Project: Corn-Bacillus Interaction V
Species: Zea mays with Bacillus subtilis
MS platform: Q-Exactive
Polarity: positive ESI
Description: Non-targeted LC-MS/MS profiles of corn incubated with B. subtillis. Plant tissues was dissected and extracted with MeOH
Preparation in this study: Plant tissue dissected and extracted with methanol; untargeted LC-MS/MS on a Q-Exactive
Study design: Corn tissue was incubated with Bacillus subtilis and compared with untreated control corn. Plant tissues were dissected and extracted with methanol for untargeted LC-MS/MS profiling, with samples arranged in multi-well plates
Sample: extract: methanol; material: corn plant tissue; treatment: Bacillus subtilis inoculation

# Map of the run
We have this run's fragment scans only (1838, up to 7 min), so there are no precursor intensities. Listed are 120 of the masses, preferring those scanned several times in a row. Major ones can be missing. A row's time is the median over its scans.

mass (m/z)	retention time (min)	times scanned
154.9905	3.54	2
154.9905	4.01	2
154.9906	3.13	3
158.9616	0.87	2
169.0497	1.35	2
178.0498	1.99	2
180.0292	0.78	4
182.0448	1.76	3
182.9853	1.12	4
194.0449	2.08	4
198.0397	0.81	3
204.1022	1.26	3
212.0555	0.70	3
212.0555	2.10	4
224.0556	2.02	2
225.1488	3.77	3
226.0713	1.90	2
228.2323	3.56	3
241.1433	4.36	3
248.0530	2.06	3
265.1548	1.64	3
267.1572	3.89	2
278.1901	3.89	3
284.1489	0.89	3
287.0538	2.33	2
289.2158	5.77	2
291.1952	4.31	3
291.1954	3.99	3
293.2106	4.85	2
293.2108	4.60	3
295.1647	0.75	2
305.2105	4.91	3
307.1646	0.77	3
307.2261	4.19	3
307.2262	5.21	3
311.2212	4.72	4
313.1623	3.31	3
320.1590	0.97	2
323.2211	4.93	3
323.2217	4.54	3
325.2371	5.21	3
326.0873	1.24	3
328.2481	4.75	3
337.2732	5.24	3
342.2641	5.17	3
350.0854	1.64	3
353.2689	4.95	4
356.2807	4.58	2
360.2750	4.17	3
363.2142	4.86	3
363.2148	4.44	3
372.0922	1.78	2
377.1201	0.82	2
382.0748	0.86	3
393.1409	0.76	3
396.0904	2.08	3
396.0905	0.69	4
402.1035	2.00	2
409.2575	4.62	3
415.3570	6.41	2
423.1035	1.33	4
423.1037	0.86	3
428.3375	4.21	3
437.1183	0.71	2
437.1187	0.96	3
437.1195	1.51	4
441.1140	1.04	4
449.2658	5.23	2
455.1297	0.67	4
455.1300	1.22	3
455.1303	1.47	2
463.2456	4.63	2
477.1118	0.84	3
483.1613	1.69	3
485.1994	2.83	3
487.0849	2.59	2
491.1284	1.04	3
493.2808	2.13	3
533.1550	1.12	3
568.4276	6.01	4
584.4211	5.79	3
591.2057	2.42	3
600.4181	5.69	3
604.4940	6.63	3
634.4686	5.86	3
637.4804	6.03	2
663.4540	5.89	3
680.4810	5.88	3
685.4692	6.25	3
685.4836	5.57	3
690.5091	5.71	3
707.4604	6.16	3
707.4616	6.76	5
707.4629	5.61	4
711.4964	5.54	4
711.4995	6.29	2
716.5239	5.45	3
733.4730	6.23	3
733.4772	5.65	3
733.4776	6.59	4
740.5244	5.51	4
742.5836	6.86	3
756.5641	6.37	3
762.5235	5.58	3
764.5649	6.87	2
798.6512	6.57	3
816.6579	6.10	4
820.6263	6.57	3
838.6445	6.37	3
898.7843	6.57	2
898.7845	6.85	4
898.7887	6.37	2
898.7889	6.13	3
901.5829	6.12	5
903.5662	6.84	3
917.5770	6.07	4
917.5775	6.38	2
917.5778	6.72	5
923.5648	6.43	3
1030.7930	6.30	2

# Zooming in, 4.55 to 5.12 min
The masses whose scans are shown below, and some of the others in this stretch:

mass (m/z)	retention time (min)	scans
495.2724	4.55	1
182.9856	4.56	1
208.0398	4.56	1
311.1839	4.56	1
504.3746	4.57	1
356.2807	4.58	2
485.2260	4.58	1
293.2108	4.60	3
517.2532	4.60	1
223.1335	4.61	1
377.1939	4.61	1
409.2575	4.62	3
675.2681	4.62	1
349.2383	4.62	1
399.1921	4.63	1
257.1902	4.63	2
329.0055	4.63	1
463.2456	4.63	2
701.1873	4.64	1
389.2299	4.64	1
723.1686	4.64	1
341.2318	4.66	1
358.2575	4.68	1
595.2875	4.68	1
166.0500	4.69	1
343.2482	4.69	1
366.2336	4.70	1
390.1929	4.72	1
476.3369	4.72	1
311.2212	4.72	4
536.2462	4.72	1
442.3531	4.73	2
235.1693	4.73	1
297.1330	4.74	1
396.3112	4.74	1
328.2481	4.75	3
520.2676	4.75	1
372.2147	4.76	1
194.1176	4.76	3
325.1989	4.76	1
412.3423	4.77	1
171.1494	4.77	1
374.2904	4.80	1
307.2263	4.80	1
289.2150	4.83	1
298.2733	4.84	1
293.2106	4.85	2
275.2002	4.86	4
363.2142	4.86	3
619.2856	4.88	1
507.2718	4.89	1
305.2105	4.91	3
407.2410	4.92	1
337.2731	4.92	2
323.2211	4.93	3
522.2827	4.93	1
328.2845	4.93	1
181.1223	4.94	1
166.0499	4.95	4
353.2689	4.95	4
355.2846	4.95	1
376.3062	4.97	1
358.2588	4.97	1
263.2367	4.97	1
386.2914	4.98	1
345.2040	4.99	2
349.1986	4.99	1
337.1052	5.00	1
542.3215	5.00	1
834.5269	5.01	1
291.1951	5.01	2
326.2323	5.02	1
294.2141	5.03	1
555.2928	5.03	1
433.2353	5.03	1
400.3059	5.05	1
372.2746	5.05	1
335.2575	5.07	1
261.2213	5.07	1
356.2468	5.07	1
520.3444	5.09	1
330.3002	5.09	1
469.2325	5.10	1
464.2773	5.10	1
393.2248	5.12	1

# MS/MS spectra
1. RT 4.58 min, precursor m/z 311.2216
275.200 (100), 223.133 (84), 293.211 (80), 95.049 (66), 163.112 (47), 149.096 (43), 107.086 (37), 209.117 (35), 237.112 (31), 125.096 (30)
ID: The ion is C18H31O4+.

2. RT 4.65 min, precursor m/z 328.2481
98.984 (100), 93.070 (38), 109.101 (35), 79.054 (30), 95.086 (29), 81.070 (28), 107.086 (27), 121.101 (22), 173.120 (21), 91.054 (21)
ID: The ion is C18H34NO4+.

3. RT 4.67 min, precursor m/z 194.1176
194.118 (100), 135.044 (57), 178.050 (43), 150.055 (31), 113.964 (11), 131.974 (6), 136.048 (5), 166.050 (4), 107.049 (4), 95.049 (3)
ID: Neutral losses: C3H9N to 135.044. Ion C11H16NO2+, likely [M+H]+ of C11H15NO2; structure open.

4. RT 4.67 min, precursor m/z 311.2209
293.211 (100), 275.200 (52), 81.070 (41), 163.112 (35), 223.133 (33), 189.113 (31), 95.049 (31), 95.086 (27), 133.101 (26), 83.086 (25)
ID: The ion is C18H31O4+.

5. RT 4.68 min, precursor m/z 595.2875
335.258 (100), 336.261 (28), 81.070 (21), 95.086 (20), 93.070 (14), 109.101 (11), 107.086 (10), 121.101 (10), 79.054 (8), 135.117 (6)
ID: Likely the lipid LPI 18:3 (C27H47O12P, [M+H]+).

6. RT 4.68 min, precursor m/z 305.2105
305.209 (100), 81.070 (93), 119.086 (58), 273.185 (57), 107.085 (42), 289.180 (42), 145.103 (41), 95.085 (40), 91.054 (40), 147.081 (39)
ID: The ion is C19H29O3+.

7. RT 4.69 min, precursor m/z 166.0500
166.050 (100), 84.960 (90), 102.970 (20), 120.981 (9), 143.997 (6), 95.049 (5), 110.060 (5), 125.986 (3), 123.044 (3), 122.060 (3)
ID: Likely calcium adduct ion: CaC2H12N3O3+.

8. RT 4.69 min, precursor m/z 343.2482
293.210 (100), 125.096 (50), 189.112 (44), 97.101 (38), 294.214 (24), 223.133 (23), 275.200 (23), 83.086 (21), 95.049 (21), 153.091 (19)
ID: A weak lead: FA 18:2;O3 methyl ester, C19H34O5, [M+H]+.

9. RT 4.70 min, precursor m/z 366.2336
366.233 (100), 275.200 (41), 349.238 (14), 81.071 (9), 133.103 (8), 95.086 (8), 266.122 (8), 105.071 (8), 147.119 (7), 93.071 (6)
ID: By mass alone: 105.071 C8H9+, 95.086 C7H11+, 93.071 C7H9+, 81.071 C6H9+. Formula: undetermined. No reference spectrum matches.

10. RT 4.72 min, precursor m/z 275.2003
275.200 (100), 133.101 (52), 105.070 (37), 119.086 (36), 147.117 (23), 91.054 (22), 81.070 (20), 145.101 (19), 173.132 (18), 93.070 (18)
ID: The ion is C18H27O2+. Class: Fatty Acyls.

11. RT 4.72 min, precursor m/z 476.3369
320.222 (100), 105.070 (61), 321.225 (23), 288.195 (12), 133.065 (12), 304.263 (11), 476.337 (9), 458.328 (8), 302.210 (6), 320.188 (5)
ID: Best ion formula, uncertain: C28H46NO5+. A better scan would help confirm this.

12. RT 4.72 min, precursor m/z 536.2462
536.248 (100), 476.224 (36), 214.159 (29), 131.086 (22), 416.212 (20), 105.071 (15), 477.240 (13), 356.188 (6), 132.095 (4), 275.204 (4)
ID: Neutral losses: C2H4O2 to 476.224. By mass alone: 131.086 C10H11+. Formula: undetermined. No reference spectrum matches.

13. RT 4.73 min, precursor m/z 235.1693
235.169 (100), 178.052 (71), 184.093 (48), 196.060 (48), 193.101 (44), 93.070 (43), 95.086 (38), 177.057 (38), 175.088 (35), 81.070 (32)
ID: The ion is C15H23O2+. A better scan would help confirm this.

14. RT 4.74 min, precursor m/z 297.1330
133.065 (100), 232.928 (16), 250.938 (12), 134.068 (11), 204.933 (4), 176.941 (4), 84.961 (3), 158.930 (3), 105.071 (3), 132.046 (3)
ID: Ion C15H21O6+, likely [M+H]+ of C15H20O6; structure open.

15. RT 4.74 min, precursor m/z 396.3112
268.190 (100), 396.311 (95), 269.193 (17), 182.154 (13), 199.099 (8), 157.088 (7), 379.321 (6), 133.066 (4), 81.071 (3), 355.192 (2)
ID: Formula candidates: C23H42NO4+, score 0.69. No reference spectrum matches.

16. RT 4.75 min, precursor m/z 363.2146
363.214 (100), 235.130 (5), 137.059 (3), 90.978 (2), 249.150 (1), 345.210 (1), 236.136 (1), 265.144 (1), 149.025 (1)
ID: Ion C19H32NaO5+, likely [M+Na]+ of C19H32O5; structure open.

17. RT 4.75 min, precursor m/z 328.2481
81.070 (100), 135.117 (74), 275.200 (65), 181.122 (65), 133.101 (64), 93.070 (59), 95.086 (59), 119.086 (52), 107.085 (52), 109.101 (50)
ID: The ion is C18H34NO4+.

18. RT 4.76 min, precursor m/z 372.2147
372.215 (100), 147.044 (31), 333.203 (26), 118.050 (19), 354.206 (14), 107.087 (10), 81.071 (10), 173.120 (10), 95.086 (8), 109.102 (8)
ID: Neutral losses: H2O to 354.206. Ion C20H31NNaO4+, likely [M+Na]+ of C20H31NO4; structure open. Another ion of the same compound would help confirm this.

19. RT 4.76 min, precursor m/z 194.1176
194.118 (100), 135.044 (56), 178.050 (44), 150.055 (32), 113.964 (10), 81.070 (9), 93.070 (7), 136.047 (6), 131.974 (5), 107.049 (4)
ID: The ion is C11H16NO2+.

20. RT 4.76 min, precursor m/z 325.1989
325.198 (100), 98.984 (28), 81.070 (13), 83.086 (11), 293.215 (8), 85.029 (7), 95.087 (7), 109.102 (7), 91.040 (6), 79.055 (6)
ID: By mass alone: 91.040 C3H7O3+, 85.029 C4H5O2+, 83.086 C6H11+, 81.070 C6H9+, 79.055 C6H7+. Formula: undetermined. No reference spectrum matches.

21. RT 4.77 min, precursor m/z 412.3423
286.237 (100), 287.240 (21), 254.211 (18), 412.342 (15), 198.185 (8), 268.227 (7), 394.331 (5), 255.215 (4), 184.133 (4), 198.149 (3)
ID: Best ion formula, uncertain: C24H46NO4+.

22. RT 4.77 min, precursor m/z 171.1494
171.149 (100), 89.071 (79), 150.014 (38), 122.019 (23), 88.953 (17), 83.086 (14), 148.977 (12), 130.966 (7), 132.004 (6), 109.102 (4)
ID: Ion C9H19N2O+, likely [M+H]+ of C9H18N2O; structure open. A better scan would help confirm this.

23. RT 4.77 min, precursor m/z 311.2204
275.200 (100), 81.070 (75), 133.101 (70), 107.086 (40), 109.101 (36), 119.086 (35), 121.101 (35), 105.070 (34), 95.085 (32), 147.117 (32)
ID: The ion is C18H31O4+. Class: Fatty Acyls.

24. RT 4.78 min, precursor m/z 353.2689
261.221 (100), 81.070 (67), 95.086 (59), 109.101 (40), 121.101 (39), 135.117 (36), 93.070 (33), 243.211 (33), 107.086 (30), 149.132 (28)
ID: The ion is C21H37O4+. Class: Fatty Acyls.

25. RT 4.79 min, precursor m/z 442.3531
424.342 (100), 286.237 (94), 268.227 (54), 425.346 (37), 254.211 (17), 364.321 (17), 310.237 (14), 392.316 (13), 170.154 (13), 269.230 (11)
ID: Ion C25H48NO5+, likely [M+H]+ of C25H47NO5; structure open.

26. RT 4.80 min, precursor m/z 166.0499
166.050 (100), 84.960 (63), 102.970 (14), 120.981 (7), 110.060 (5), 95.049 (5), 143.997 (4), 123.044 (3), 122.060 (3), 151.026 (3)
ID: Likely calcium adduct ion: CaC2H12N3O3+.

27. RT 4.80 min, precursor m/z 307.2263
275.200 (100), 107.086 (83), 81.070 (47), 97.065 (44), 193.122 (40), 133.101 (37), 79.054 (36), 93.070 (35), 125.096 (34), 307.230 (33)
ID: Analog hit: FA 18:2;O3 | [M+H-2H2O]+ | delta +14.0157 | +CH2. That gives C19H31O3+. Most simply one more CH2 (methylated form or homolog), position undetermined. The scaffold is a hypothesis.

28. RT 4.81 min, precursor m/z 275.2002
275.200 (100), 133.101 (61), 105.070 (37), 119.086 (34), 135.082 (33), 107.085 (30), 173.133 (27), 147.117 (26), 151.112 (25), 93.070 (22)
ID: The ion is C18H27O2+. Class: Fatty Acyls.

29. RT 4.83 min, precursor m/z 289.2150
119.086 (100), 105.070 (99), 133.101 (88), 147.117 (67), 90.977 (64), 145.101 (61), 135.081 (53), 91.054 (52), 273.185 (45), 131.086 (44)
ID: By mass alone: 147.117 C11H15+, 145.101 C11H13+, 133.101 C10H13+, 119.086 C9H11+, 105.070 C8H9+. Formula candidates: C19H29O2+, score 0.30. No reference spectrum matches.

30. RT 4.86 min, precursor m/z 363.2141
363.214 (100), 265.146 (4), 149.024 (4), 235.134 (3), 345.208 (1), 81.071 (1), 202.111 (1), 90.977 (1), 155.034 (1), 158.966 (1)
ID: Tentatively OCC1(Nc2nc(N3CC3)nc(N3CC3)n2)COC2(CCCCC2)OC1 (C17H26N6O3, [M+H]+).
Ranked candidates for C17H26N6O3 [M+H]+:
  OCC1(Nc2nc(N3CC3)nc(N3CC3)n2)COC2(CCCCC2)OC1 (0.56)
  something else (0.44)

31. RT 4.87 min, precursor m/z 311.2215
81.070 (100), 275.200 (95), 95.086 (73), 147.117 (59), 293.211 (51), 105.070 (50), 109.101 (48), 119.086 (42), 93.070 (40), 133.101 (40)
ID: The ion is C18H31O4+.

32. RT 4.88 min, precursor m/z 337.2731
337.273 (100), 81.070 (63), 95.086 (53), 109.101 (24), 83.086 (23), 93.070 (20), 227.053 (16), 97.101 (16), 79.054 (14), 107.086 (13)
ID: A weak lead: MG 18:2, C21H38O4, [M+H-H2O]+.

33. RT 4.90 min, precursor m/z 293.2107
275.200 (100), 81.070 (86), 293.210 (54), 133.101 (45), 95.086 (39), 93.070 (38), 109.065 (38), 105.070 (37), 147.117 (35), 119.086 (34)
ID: The ion is C18H29O3+. Class: Fatty Acyls.

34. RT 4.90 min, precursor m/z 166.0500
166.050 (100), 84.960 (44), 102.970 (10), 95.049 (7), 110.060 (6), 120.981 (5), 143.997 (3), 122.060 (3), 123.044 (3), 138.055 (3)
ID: Likely calcium adduct ion: CaC2H12N3O3+.

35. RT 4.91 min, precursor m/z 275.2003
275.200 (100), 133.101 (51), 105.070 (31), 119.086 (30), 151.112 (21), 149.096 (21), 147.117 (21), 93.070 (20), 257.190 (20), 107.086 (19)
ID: The ion is C18H27O2+. Class: Fatty Acyls.

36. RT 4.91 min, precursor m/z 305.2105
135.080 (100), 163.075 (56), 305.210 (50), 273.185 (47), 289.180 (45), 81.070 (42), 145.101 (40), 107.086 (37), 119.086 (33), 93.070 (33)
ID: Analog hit: FA 18:3;O2 | [M+H-H2O]+ | delta +12.0000 | +C. Ion formula C19H29O3+. The formula is firmer than the structure.

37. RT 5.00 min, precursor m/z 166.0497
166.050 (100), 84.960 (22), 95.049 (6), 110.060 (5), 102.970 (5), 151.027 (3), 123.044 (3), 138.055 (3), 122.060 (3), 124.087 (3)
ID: Likely calcium adduct ion: CaC2H12N3O3+.

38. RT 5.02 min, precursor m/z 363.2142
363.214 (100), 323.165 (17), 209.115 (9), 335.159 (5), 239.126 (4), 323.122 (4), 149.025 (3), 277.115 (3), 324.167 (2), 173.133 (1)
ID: The ion is C19H32NaO5+. A better scan would help confirm this.

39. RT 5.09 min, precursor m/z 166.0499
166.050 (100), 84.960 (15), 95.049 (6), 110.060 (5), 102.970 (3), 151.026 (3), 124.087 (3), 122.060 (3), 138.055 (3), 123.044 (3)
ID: Likely calcium adduct ion: CaC2H12N3O3+.

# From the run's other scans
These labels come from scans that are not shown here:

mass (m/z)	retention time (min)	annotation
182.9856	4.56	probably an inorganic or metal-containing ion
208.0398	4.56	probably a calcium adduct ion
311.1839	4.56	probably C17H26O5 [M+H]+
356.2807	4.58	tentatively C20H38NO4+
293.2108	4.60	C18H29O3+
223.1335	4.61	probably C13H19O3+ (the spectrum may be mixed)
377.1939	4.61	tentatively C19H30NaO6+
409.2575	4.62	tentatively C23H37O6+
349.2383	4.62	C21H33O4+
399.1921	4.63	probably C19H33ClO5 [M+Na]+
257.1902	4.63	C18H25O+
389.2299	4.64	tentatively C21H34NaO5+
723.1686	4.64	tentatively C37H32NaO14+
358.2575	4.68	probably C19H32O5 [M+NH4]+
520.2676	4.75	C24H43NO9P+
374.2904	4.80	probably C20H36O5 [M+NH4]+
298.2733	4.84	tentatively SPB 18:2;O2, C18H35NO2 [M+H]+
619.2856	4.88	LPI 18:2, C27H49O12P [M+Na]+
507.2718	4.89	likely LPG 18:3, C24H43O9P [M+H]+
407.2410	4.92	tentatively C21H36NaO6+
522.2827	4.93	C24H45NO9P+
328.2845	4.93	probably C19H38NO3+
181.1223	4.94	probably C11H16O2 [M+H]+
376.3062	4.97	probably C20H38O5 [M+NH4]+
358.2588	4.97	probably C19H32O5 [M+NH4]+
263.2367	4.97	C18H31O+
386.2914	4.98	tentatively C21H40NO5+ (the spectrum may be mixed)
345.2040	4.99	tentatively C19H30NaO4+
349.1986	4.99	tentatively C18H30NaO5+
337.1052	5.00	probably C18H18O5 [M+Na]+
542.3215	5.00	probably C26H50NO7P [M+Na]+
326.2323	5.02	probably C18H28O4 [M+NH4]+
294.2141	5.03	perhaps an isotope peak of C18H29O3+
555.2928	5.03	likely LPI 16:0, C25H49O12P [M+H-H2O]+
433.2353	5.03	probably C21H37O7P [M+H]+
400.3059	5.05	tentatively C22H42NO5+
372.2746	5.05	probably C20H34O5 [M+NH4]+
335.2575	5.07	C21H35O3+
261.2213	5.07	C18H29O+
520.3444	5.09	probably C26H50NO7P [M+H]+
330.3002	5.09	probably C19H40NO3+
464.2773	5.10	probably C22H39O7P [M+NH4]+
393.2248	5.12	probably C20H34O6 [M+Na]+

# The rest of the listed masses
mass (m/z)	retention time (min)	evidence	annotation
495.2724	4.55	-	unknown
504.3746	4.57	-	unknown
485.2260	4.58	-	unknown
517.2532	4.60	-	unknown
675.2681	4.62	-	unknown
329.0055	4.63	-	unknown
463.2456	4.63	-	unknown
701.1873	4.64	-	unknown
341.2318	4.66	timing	probably [M+H]+ of the molecule that gives 358.2575 (C19H32O5)
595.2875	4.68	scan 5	likely LPI 18:3, C27H47O12P [M+H]+
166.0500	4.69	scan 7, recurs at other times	probably a calcium adduct ion (perhaps background, or a peak's tail)
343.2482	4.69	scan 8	tentatively FA 18:2;O3 methyl ester, C19H34O5 [M+H]+
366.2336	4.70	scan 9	unknown
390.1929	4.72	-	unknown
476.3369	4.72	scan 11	tentatively C28H46NO5+
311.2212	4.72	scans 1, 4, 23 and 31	C18H31O4+
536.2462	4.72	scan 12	unknown
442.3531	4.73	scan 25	probably C25H47NO5 [M+H]+
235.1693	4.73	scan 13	probably C15H23O2+
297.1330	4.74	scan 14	probably C15H20O6 [M+H]+
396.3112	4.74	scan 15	unknown
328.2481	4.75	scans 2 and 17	C18H34NO4+
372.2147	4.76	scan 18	probably C20H31NO4 [M+Na]+
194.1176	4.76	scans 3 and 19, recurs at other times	probably C11H15NO2 [M+H]+ (perhaps background, or a peak's tail)
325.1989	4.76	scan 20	unknown
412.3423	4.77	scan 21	tentatively C24H46NO4+
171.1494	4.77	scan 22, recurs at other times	probably C9H18N2O [M+H]+ (perhaps background, or a peak's tail)
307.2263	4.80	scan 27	C19H31O3+
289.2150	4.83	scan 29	unknown
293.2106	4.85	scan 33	C18H29O3+
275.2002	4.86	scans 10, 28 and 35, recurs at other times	C18H27O2+ (perhaps background, or a peak's tail)
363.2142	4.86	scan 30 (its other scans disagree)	tentatively OCC1(Nc2nc(N3CC3)nc(N3CC3)n2)COC2(CCCCC2)OC1, C17H26N6O3 [M+H]+
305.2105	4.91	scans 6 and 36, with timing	probably [M+H-2H2O]+ of the molecule that gives 358.2588 (C19H32O5)
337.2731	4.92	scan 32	tentatively MG 18:2, C21H38O4 [M+H-H2O]+
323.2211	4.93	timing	probably [M+H-H2O]+ of the molecule that gives 358.2588 (C19H32O5)
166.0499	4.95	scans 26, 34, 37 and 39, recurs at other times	probably a calcium adduct ion (perhaps background, or a peak's tail)
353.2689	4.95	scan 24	C21H37O4+
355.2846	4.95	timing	probably [M+H]+ of the molecule that gives 337.2731 (tentatively MG 18:2)
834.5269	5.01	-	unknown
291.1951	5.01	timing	probably [M+H-H2O]+ of the molecule that gives 326.2323 (C18H28O4)
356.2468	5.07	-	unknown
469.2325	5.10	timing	probably [M+Na]+ of the molecule that gives 464.2773 (C22H39O7P)

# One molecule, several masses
- At 4.68 min, 2 masses probably come from one molecule, C19H32O5: 358.2575 [M+NH4]+ and 341.2318 [M+H]+.
- At 4.92 min, 2 masses probably come from one molecule, tentatively MG 18:2 (C21H38O4): 337.2731 [M+H-H2O]+ and 355.2846 [M+H]+.
- At 4.97 min, 3 masses probably come from one molecule, C19H32O5: 358.2588 [M+NH4]+, 323.2211 [M+H-H2O]+ and 305.2105 [M+H-2H2O]+.
- At 5.02 min, 2 masses probably come from one molecule, C18H28O4: 326.2323 [M+NH4]+ and 291.1951 [M+H-H2O]+.
- At 5.10 min, 2 masses probably come from one molecule, C22H39O7P: 464.2773 [M+NH4]+ and 469.2325 [M+Na]+.